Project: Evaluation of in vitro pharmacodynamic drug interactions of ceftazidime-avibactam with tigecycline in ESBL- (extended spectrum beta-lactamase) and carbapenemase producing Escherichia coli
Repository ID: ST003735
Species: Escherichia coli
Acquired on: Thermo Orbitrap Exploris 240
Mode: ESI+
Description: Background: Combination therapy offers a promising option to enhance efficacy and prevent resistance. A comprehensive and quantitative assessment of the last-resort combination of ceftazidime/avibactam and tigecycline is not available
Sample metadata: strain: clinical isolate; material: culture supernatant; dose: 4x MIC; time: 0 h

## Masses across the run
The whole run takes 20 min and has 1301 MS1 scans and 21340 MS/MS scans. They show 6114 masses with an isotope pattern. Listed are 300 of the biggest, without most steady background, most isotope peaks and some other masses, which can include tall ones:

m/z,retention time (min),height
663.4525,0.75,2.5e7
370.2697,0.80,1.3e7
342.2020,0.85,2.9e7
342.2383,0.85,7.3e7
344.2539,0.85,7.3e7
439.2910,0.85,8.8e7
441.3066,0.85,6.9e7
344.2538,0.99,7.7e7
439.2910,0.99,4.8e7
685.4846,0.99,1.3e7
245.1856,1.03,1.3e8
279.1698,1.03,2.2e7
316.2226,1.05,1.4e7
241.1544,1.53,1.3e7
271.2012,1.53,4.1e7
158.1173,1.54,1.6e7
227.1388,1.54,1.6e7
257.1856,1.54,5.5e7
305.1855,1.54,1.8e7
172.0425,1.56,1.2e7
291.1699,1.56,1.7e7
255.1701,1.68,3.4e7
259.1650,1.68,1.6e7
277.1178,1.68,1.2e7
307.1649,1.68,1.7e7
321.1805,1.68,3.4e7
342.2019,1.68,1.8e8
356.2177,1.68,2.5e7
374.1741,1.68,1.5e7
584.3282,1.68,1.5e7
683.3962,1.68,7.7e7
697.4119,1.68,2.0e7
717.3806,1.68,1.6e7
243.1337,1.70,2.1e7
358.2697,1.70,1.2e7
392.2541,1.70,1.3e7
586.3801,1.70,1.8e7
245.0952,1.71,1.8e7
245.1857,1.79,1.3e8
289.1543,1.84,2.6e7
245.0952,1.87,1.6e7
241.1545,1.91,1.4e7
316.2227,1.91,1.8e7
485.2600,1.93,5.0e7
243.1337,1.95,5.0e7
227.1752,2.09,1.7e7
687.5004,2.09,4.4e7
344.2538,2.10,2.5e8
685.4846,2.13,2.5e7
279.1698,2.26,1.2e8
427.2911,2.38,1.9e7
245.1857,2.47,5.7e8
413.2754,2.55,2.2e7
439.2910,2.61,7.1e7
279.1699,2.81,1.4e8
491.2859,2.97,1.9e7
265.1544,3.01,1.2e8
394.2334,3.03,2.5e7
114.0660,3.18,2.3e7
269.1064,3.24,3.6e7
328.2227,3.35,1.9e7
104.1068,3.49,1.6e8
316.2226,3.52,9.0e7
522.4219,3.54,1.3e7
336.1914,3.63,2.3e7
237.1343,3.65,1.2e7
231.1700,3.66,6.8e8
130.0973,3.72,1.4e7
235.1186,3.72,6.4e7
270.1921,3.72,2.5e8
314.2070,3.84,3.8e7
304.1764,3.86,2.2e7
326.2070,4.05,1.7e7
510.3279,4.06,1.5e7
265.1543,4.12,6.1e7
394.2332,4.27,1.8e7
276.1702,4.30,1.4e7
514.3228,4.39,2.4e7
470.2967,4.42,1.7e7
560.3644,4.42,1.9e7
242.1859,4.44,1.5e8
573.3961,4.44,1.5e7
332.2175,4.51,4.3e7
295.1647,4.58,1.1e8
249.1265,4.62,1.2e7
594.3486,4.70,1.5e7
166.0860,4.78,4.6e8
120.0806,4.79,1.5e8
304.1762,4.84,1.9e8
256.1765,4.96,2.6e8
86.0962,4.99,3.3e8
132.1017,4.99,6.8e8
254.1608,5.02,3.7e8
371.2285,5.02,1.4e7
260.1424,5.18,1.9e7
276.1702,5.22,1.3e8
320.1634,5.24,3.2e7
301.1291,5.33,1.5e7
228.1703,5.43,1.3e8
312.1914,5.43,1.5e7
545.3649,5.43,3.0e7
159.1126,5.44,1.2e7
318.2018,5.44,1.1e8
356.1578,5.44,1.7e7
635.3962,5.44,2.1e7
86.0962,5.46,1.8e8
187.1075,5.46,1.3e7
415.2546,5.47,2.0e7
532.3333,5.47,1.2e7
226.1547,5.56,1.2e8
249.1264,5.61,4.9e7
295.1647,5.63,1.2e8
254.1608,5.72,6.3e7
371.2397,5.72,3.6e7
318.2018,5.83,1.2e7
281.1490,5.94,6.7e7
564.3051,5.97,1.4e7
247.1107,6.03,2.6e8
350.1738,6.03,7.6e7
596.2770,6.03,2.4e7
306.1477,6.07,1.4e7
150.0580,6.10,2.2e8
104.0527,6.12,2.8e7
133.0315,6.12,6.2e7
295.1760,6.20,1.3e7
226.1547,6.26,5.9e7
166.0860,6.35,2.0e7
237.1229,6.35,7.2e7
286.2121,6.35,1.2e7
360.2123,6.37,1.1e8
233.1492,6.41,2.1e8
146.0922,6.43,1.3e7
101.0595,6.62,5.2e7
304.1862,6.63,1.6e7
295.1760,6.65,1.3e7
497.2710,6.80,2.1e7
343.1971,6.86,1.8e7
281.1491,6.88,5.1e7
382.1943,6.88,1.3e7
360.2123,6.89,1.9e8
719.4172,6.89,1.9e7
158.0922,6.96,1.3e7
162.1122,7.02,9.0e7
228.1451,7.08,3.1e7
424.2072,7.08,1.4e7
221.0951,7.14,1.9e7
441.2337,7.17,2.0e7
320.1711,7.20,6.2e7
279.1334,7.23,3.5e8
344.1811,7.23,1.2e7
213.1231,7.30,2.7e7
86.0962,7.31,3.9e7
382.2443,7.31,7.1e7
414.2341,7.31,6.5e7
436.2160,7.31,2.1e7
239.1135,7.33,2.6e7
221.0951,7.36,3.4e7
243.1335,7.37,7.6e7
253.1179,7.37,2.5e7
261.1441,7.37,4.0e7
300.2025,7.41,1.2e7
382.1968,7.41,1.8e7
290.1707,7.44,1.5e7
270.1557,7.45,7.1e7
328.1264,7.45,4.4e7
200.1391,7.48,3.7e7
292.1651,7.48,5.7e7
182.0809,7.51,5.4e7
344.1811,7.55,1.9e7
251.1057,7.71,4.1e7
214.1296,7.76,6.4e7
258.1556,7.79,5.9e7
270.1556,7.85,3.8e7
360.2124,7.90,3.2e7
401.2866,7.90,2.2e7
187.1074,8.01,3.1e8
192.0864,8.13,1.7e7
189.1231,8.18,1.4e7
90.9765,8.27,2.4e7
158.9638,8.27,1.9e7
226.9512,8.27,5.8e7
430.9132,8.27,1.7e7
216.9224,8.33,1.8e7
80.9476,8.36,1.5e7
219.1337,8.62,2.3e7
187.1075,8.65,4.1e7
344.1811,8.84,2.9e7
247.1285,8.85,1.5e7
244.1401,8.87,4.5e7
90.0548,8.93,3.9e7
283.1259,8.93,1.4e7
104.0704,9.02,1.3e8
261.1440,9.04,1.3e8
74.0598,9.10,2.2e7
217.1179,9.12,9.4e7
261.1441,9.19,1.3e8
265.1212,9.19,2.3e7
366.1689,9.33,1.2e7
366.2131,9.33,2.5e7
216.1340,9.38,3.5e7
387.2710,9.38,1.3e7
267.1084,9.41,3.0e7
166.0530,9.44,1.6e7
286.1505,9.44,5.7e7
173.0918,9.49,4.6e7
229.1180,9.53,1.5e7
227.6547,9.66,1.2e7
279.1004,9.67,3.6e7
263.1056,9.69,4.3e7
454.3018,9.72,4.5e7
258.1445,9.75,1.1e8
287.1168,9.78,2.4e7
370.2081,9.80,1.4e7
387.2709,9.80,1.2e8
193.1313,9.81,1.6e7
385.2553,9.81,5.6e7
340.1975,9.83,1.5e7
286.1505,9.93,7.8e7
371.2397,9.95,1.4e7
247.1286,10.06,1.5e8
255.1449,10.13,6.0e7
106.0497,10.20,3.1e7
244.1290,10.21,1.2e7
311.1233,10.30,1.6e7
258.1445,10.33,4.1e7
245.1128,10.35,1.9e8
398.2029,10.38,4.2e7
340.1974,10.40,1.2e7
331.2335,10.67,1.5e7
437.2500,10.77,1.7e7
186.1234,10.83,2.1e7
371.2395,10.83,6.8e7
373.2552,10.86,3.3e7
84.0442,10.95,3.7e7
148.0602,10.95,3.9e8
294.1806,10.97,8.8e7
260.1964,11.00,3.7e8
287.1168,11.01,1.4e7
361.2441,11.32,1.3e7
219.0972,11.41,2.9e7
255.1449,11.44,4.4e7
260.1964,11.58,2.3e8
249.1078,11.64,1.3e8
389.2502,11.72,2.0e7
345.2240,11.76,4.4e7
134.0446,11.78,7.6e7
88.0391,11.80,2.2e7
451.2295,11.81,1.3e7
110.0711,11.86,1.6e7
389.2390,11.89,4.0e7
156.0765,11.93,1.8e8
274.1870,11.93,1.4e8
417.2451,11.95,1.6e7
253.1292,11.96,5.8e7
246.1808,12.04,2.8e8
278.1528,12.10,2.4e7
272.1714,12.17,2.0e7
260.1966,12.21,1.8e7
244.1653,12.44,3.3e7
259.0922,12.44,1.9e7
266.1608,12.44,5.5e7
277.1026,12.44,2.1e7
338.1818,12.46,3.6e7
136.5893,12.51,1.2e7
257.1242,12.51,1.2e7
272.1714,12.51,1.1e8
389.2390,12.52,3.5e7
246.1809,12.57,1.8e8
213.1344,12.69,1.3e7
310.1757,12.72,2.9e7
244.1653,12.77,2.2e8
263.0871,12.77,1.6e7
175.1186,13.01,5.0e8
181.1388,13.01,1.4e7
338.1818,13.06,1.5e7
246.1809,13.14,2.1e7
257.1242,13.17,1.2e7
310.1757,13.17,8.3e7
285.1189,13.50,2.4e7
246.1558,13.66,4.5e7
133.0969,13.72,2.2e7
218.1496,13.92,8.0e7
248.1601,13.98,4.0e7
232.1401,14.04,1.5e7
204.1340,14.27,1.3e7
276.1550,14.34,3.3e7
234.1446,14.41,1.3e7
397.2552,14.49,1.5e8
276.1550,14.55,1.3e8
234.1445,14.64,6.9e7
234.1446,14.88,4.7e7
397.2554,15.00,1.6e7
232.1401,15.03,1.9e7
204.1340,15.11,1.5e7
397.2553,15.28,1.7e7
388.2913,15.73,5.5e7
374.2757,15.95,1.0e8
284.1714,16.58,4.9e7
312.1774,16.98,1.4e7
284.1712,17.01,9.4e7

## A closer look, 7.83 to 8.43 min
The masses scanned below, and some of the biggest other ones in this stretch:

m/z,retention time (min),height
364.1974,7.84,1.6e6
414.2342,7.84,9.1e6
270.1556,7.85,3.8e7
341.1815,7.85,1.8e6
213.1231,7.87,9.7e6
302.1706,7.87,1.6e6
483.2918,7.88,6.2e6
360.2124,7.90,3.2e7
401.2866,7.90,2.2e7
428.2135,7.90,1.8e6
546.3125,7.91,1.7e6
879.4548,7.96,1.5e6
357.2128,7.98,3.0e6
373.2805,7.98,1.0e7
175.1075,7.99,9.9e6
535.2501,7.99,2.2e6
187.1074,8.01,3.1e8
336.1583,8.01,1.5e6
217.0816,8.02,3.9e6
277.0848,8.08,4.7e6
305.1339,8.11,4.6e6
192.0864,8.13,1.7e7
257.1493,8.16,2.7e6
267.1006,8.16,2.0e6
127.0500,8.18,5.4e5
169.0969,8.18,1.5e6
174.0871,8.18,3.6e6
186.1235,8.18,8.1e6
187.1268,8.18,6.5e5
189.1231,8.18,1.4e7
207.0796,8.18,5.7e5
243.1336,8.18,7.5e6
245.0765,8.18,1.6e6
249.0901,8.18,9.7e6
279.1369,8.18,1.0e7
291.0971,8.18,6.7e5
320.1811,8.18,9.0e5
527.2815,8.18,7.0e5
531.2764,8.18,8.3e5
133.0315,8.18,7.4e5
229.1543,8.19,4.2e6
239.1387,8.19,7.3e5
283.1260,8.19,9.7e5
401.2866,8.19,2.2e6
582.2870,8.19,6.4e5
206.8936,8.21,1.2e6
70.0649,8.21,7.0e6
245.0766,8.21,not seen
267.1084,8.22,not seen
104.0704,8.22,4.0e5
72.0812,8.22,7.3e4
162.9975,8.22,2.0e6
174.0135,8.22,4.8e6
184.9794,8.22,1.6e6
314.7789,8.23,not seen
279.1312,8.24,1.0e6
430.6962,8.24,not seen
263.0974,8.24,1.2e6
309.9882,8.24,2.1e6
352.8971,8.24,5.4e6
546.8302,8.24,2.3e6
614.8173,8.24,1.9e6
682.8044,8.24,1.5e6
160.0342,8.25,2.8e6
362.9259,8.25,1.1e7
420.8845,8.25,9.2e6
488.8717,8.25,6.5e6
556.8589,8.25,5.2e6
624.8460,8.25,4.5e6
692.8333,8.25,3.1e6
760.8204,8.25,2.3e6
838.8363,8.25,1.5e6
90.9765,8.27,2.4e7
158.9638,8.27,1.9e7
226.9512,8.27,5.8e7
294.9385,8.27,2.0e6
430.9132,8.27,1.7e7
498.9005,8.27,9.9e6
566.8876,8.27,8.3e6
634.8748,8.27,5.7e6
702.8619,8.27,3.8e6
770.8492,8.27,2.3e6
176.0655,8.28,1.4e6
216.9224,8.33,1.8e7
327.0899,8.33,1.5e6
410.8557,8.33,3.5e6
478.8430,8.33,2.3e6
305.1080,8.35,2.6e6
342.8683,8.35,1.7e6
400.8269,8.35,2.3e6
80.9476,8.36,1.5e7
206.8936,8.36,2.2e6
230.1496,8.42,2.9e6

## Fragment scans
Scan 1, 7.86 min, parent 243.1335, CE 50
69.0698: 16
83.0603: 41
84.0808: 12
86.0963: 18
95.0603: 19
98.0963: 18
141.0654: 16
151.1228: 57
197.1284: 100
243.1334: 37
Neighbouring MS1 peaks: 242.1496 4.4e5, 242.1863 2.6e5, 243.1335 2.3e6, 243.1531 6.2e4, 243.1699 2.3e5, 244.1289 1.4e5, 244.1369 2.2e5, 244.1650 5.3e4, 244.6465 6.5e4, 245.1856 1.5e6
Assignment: Likely formula C11H18N2O4 ([M+H]+, ion C11H19N2O4+). Likely class: Carboxylic acids and derivatives.
Peak formulas, by exact mass: 243.1334 C11H19N2O4+ (precursor); 197.1284 C10H17N2O2+ (loss of CH2O2); 151.1228 C9H15N2+ (loss of C2H4O4); 141.0654 C6H9N2O2+; 98.0963 C6H12N+; 95.0603 C5H7N2+; 86.0963 C5H12N+; 84.0808 C5H10N+; 83.0603 C4H7N2+; 69.0698 C5H9+

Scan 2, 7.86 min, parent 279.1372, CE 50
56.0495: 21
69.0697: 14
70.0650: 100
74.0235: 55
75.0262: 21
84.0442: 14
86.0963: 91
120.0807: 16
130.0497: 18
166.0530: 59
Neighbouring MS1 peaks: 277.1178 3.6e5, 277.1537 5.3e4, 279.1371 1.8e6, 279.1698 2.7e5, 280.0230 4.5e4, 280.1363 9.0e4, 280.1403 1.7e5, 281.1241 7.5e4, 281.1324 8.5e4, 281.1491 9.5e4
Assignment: Likely formula C11H22N2O4S ([M+H]+, ion C11H23N2O4S+). Likely class: Carboxylic acids and derivatives.
Peak formulas, by exact mass: 166.0530 C5H12NO3S+; 130.0497 C5H8NO3+; 120.0807 C8H10N+; 86.0963 C5H12N+; 84.0442 C4H6NO+; 74.0235 C2H4NO2+; 70.0650 C4H8N+; 69.0697 C5H9+; 56.0495 C3H6N+
Structure candidates for C11H22N2O4S [M+H]+, most likely first: Ile-Met(O), CCC(C)C(N)C(=O)NC(CC[S+](C)[O-])C(=O)O 0.32; CC(C)CC(N)C(=O)NC(CCS(C)=O)C(=O)O 0.09; not listed 0.59

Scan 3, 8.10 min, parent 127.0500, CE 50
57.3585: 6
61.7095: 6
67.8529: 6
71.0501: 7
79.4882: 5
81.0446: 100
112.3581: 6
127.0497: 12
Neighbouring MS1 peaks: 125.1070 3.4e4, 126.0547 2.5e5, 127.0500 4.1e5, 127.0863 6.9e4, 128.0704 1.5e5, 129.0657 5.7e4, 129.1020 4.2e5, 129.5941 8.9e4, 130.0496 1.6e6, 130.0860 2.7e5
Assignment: Likely formula C5H6N2O2 ([M+H]+, ion C5H7N2O2+). A better scan would help confirm this.
Peak formulas, by exact mass: 127.0497 C5H7N2O2+ (precursor); 81.0446 C4H5N2+ (loss of CH2O2)

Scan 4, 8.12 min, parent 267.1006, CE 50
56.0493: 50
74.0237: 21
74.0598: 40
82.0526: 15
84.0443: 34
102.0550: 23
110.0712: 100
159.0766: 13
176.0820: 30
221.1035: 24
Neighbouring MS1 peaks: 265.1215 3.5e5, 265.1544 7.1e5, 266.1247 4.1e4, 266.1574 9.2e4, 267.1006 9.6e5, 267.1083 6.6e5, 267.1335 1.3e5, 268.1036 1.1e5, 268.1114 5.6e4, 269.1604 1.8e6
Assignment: Likely formula C9H18N2O5S ([M+H]+, ion C9H19N2O5S+). Likely class: Carboxylic acids and derivatives.
Peak formulas, by exact mass: 159.0766 C6H11N2O3+; 102.0550 C4H8NO2+; 84.0443 C4H6NO+; 74.0598 C3H8NO+; 74.0237 C2H4NO2+; 56.0493 C3H6N+

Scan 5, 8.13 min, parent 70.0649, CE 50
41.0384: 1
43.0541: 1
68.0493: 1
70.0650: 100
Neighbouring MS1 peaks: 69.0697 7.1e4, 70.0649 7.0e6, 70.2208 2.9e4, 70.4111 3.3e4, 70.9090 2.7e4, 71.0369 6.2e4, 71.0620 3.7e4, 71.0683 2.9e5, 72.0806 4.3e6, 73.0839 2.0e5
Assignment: Composition C4H8N+; not identified further. Possibly formed in the source.
Peak formulas, by exact mass: 70.0650 C4H8N+ (precursor); 43.0541 C3H7+ (loss of HCN); 41.0384 C3H5+ (loss of CH3N)

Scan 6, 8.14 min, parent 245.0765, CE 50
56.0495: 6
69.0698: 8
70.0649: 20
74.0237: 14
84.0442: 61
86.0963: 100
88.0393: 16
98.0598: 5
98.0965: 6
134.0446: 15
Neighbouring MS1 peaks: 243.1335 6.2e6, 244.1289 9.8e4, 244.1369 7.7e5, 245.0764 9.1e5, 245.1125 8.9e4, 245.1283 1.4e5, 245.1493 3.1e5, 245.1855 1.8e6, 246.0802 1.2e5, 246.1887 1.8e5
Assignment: Likely formula C9H12N2O6 ([M+H]+, ion C9H13N2O6+). The spectrum may be mixed.
Peak formulas, by exact mass: 134.0446 C4H8NO4+; 98.0965 C6H12N+; 98.0598 C5H8NO+; 88.0393 C3H6NO2+; 84.0442 C4H6NO+; 74.0237 C2H4NO2+; 70.0649 C4H8N+; 69.0698 C5H9+; 56.0495 C3H6N+
Structure candidates for C9H12N2O6 [M+H]+, most likely first: PyroGlu-Asp, O=C(O)CC(NC(=O)C1CCC(=O)N1)C(=O)O 0.34; not listed 0.66

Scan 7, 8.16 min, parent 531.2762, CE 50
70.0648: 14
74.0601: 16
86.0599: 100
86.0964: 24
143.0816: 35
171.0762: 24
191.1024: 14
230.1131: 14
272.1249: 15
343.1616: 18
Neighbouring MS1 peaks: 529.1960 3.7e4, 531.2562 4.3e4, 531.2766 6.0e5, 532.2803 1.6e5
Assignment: Likely formula C22H38N6O9 ([M+H]+, ion C22H39N6O9+). Likely class: Carboxylic acids and derivatives.
Peak formulas, by exact mass: 343.1616 C14H23N4O6+; 272.1249 C13H20O6+•; 230.1131 C9H16N3O4+; 191.1024 C7H15N2O4+; 171.0762 C7H11N2O3+; 143.0816 C6H11N2O2+; 86.0964 C5H12N+; 86.0599 C4H8NO+; 74.0601 C3H8NO+; 70.0648 C4H8N+

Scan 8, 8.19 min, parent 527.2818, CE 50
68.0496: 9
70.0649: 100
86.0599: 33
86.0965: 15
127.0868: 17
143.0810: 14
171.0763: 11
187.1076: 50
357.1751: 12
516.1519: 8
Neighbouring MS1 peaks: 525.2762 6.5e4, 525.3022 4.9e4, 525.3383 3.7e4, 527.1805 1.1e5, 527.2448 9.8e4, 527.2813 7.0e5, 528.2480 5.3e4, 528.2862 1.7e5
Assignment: Likely formula C23H38N6O8 ([M+H]+, ion C23H39N6O8+).
Peak formulas, by exact mass: 187.1076 C8H15N2O3+; 171.0763 C7H11N2O3+; 143.0810 C6H11N2O2+; 127.0868 C6H11N2O+; 86.0965 C5H12N+; 86.0599 C4H8NO+; 70.0649 C4H8N+; 68.0496 C4H6N+

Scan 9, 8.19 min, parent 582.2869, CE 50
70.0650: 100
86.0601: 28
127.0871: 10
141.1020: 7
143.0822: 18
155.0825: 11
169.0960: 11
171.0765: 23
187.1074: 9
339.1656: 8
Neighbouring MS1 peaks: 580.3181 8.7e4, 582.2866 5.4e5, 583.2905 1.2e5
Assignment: Fragments with one fitting formula: 171.0765 C7H11N2O3+, 141.1020 C7H13N2O+, 86.0601 C4H8NO+, 70.0650 C4H8N+. Commonly read as 70.0650 (proline immonium), though other structures fit. Tentative formulas, best first: C25H40N7O9+ 0.09. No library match.

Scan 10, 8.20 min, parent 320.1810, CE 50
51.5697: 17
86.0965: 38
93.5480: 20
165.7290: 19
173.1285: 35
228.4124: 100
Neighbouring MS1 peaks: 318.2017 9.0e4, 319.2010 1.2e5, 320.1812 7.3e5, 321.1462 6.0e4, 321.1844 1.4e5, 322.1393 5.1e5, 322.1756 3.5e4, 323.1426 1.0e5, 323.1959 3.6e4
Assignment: Composition C13H26N3O6+; not identified further. A better scan would help confirm this. Some main peaks are unassigned, so the spectrum may be mixed.

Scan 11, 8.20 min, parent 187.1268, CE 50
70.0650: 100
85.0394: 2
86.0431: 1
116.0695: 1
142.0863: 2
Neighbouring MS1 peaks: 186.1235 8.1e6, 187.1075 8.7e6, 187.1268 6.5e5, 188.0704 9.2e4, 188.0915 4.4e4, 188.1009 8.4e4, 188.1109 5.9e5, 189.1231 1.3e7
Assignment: Likely formula C8H15N3O2 ([M+H]+, ion C8H16N3O2+). What was isolated is the M+1 isotope of that ion. The spectrum may be mixed.

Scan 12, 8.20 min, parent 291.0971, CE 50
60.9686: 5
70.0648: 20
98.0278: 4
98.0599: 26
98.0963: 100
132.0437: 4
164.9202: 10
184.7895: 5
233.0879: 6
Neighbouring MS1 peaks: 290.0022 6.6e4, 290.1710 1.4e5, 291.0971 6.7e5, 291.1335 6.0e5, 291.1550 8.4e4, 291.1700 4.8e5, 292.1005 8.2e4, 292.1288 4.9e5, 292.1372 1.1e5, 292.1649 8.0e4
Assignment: Composition C14H15N2O5+; not identified further. A better scan would help confirm this. The spectrum may be mixed.

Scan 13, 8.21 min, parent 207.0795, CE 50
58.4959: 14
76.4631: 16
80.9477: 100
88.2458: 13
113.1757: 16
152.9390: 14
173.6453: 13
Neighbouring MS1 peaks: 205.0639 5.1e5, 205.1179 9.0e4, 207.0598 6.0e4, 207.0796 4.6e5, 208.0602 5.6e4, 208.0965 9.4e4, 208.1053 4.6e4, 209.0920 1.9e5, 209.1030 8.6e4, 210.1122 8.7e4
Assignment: Tentative composition C7H15N2O3S+. A better scan would help confirm this. Some main peaks are unassigned, so the spectrum may be mixed.

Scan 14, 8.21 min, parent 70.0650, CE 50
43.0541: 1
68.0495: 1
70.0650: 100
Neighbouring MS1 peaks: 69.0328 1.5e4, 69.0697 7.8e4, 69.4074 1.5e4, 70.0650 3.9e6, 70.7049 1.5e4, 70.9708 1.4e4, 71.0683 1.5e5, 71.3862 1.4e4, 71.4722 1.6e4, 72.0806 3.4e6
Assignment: Composition C4H8N+; not identified further. Possibly formed in the source.
Peak formulas, by exact mass: 70.0650 C4H8N+ (precursor); 43.0541 C3H7+ (loss of HCN)

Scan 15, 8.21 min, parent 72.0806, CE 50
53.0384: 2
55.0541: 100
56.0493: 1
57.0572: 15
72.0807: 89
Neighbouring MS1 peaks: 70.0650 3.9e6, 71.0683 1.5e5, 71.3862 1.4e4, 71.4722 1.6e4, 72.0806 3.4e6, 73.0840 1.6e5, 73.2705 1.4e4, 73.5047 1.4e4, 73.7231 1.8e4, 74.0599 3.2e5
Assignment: Composition C4H10N+; not identified further. Possibly formed in the source.
Peak formulas, by exact mass: 72.0807 C4H10N+ (precursor); 55.0541 C4H7+ (loss of NH3)

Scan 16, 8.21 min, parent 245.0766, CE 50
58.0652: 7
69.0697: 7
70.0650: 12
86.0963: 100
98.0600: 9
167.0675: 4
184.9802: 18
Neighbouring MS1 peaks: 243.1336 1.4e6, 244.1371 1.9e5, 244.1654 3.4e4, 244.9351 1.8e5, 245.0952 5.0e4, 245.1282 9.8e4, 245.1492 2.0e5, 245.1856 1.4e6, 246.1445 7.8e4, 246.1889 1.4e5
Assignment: Composition C9H13N2O6+; not identified further. A better scan would help confirm this.

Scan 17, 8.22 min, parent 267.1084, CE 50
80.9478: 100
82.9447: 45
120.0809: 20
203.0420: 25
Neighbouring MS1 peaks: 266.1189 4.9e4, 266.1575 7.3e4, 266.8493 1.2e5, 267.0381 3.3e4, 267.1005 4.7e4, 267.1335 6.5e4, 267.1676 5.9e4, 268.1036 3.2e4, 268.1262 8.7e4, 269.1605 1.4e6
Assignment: Composition C11H15N4O4+; not identified further. A better scan would help confirm this. Some main peaks are unassigned, so the spectrum may be mixed.

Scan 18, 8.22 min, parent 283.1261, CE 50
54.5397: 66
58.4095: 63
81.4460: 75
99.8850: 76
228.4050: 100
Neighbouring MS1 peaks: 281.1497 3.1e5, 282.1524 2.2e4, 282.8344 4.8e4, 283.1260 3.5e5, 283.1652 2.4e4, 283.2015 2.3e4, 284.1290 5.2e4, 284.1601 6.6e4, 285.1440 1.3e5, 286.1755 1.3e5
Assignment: Composition C11H20N2NaO5+; not identified further. A better scan would help confirm this. Some main peaks are unassigned, so the spectrum may be mixed.

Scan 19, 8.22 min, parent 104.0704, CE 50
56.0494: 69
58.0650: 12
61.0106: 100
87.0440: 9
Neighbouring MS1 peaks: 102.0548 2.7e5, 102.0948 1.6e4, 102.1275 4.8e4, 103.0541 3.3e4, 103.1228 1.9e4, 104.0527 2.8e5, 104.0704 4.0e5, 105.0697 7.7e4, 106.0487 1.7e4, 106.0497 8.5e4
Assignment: Likely formula C4H9NO2 ([M+H]+, ion C4H10NO2+). Some main peaks are unassigned, so the spectrum may be mixed.

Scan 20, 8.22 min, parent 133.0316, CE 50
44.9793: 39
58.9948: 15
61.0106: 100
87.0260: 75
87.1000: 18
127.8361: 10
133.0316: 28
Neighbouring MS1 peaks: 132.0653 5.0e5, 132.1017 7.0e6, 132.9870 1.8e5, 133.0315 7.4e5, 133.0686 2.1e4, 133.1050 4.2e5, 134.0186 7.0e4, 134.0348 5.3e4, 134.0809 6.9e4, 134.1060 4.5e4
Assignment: Likely formula C5H8O2S ([M+H]+, ion C5H9O2S+).
Peak formulas, by exact mass: 133.0316 C5H9O2S+ (precursor); 87.0260 C4H7S+ (loss of CH2O2); 61.0106 C2H5S+ (loss of C3H4O2); 58.9948 C2H3S+ (loss of C3H6O2); 44.9793 CHS+ (loss of C4H8O2)
Structure candidates for C5H8O2S [M+H]+, most likely first: 3-methylsulfanyloxolan-2-one, CSC1CCOC1=O 0.19; not listed 0.81

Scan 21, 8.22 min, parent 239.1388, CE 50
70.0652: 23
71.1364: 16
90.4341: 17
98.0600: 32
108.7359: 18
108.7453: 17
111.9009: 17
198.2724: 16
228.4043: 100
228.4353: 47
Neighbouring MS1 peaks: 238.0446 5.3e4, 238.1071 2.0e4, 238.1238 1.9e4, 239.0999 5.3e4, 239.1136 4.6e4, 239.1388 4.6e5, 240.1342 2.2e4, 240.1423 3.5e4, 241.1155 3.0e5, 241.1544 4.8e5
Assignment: Tentative composition C12H19N2O3+. Some main peaks are unassigned, so the spectrum may be mixed.

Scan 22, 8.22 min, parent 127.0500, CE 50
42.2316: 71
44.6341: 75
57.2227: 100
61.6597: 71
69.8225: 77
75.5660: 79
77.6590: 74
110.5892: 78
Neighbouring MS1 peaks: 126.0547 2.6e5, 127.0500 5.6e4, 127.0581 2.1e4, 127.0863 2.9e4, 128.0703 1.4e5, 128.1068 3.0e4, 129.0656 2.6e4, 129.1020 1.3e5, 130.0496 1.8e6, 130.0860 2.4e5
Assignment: Composition C5H7N2O2+; not identified further. A better scan would help confirm this. Some main peaks are unassigned, so the spectrum may be mixed.

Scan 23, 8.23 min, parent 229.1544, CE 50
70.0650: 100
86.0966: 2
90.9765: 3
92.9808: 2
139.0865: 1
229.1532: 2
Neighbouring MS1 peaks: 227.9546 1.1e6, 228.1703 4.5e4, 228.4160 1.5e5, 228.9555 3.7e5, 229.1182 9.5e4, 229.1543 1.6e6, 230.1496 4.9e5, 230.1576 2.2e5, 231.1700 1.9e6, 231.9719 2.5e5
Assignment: [M+H]+ of C11H20N2O3; a weak lead is Pro-ile, CCC(C)C(NC(=O)C1CCCN1)C(=O)O or something close to it. Likely class: Carboxylic acids and derivatives.
Peak formulas, by exact mass: 229.1532 C11H21N2O3+ (precursor); 70.0650 C4H8N+
Structure candidates for C11H20N2O3 [M+H]+, most likely first: Pro-ile, CCC(C)C(NC(=O)C1CCCN1)C(=O)O 0.42; not listed 0.58

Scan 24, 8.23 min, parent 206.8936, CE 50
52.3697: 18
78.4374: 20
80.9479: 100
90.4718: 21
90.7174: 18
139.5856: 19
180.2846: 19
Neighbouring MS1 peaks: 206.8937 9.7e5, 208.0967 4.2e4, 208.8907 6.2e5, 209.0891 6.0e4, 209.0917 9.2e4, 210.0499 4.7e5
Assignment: Likely salt cluster ion: CHO2Cl2Na4+. A better scan would help confirm this.

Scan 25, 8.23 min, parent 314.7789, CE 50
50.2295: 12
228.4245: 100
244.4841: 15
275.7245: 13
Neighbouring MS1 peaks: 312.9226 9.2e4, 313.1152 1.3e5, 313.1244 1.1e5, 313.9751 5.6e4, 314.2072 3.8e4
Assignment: Reads as inorganic or metal-containing ion. A better scan would help confirm this.

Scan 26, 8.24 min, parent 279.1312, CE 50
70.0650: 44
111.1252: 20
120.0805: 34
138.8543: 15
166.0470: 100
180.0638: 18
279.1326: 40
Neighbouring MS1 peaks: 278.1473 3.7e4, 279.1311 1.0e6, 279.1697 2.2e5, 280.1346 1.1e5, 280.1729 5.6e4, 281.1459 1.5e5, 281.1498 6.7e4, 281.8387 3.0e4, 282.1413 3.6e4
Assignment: Composition C12H20N2NaO4+; not identified further. Another ion of the same compound would help confirm this.
Peak formulas, by exact mass: 279.1326 C12H20N2NaO4+ (precursor); 180.0638 C7H11NNaO3+ (loss of C5H9NO); 166.0470 C6H9NNaO3+; 120.0805 C8H10N+; 70.0650 C4H8N+

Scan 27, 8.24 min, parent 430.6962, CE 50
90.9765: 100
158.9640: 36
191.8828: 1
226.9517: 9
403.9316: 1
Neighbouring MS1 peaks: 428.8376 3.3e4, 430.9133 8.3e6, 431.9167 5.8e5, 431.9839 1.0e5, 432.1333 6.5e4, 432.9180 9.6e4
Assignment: Reads as inorganic or metal-containing ion.

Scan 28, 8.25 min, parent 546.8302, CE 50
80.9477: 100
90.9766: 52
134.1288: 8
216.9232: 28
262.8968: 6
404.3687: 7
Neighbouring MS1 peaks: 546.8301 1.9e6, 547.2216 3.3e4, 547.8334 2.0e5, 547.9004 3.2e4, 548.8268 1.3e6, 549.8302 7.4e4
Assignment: Reads as inorganic or metal-containing ion.

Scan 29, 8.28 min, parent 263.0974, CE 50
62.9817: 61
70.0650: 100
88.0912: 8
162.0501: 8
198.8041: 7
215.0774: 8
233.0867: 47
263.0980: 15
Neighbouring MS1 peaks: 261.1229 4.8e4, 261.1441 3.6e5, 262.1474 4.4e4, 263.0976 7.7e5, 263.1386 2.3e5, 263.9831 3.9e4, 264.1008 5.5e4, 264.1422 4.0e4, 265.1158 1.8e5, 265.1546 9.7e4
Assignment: Precursor loses CH2O to 233.0867. Fragments with one fitting formula: 70.0650 C4H8N+. Commonly read as 70.0650 (proline immonium), though other structures fit. No confident formula. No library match.

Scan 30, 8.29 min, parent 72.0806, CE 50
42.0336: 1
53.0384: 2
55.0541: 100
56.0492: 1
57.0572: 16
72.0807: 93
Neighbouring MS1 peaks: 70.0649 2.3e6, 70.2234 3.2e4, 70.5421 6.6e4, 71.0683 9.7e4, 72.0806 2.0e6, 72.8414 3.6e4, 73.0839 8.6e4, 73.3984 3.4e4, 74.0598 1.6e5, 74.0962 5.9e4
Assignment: Composition C4H10N+; not identified further. Possibly formed in the source.
Peak formulas, by exact mass: 72.0807 C4H10N+ (precursor); 55.0541 C4H7+ (loss of NH3)

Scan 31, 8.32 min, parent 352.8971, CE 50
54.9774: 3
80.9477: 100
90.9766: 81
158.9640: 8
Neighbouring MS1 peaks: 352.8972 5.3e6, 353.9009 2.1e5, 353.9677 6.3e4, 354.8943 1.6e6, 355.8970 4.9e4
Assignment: Reads as inorganic or metal-containing ion.

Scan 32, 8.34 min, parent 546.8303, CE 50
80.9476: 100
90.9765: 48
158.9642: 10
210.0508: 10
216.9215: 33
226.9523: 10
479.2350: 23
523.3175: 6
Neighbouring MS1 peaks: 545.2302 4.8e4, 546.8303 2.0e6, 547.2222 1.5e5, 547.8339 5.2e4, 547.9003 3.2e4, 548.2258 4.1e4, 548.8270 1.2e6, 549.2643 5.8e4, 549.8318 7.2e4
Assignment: Reads as inorganic or metal-containing ion.

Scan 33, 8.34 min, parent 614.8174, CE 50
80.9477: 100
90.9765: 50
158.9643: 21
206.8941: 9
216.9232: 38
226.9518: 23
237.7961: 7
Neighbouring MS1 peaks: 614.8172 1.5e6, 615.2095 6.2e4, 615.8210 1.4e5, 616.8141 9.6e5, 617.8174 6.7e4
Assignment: Reads as inorganic or metal-containing ion.

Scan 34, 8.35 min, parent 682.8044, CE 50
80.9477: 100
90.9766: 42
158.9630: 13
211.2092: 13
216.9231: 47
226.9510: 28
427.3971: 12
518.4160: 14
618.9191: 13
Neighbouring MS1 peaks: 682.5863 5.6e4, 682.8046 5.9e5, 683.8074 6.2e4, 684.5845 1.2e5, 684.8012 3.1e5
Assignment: Reads as inorganic or metal-containing ion.

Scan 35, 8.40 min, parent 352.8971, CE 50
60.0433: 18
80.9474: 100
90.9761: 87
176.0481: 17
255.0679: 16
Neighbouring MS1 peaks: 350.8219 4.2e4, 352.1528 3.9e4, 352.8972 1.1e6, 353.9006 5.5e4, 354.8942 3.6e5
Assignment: Reads as inorganic or metal-containing ion.

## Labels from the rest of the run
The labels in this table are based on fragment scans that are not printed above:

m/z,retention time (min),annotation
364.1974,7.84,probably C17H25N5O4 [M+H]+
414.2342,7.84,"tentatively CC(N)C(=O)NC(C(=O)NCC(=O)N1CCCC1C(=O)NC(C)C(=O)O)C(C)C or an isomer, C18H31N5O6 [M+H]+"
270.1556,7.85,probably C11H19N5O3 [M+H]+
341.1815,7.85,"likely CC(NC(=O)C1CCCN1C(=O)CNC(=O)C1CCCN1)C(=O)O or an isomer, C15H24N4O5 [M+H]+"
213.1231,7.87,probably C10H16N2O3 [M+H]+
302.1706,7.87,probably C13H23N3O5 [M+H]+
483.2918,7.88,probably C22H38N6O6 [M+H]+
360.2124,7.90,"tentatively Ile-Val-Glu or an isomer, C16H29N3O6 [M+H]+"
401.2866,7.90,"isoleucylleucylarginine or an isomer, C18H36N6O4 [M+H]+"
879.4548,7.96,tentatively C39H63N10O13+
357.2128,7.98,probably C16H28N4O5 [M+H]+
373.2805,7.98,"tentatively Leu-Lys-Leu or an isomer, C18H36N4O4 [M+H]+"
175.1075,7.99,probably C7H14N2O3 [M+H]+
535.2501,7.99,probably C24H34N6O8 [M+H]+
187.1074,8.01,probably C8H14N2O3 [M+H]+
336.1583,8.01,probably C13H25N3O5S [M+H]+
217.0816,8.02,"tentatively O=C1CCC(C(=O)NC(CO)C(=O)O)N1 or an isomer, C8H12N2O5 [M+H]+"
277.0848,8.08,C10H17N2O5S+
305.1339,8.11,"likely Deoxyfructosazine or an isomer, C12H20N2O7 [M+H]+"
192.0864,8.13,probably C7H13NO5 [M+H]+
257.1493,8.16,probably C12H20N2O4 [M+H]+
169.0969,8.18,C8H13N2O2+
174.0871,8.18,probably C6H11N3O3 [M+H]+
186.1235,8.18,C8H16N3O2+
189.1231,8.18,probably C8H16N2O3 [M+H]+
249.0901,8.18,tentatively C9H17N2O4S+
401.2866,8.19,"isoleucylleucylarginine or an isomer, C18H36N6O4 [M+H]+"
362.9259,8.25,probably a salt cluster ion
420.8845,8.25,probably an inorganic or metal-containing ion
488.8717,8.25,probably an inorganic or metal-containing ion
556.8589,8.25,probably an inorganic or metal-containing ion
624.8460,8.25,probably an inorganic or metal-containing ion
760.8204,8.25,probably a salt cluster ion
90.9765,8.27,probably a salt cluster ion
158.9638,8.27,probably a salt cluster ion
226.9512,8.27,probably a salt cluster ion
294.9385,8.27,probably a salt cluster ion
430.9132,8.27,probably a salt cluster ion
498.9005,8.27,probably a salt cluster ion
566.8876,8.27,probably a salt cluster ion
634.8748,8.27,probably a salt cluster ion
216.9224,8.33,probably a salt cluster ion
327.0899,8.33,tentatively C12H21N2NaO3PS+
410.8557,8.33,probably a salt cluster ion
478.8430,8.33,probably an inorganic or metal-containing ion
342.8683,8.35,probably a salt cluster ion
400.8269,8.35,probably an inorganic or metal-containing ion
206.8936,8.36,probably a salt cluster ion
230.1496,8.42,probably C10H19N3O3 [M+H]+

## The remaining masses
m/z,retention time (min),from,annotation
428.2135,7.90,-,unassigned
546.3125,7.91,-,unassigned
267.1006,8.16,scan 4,probably C9H18N2O5S [M+H]+
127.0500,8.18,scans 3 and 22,probably C5H6N2O2 [M+H]+
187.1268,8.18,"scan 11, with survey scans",probably an isotope peak of 186.1235
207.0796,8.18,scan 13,tentatively C7H15N2O3S+ (the spectrum may be mixed)
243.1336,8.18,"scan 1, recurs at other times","probably C11H18N2O4 [M+H]+ (perhaps background, or a peak's tail)"
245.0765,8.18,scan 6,probably C9H12N2O6 [M+H]+ (the spectrum may be mixed)
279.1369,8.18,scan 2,probably C11H22N2O4S [M+H]+
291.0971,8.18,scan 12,probably C14H15N2O5+ (the spectrum may be mixed)
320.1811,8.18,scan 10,probably C13H26N3O6+ (the spectrum may be mixed)
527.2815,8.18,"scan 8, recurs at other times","probably C23H38N6O8 [M+H]+ (perhaps background, or a peak's tail)"
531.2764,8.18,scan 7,probably C22H38N6O9 [M+H]+
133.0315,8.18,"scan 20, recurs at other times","probably C5H8O2S [M+H]+ (perhaps background, or a peak's tail)"
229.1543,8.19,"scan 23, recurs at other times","tentatively Pro-ile or an isomer, C11H20N2O3 [M+H]+ (perhaps background, or a peak's tail)"
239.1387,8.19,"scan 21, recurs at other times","tentatively C12H19N2O3+ (the spectrum may be mixed) (perhaps background, or a peak's tail)"
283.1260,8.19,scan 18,probably C11H20N2NaO5+ (the spectrum may be mixed)
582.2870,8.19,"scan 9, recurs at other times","unassigned (perhaps background, or a peak's tail)"
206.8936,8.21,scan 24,probably a salt cluster ion
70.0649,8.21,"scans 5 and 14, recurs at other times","C4H8N+ (perhaps background, or a peak's tail)"
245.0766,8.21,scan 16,"probably C9H13N2O6+ (not in the survey scan, so doubtful)"
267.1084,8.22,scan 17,"probably C11H15N4O4+ (the spectrum may be mixed) (not in the survey scan, so doubtful)"
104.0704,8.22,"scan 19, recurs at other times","probably C4H9NO2 [M+H]+ (the spectrum may be mixed) (perhaps background, or a peak's tail)"
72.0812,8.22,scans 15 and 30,C4H10N+
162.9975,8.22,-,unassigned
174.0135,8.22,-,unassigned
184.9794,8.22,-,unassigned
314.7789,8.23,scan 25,"probably an inorganic or metal-containing ion (not in the survey scan, so doubtful)"
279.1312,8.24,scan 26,probably C12H20N2NaO4+
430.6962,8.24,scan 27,"probably an inorganic or metal-containing ion (not in the survey scan, so doubtful)"
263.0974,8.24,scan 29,unassigned
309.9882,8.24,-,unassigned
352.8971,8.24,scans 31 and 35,probably an inorganic or metal-containing ion
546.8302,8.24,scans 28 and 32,probably an inorganic or metal-containing ion
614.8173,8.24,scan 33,probably an inorganic or metal-containing ion
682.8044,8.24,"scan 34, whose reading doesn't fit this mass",unassigned
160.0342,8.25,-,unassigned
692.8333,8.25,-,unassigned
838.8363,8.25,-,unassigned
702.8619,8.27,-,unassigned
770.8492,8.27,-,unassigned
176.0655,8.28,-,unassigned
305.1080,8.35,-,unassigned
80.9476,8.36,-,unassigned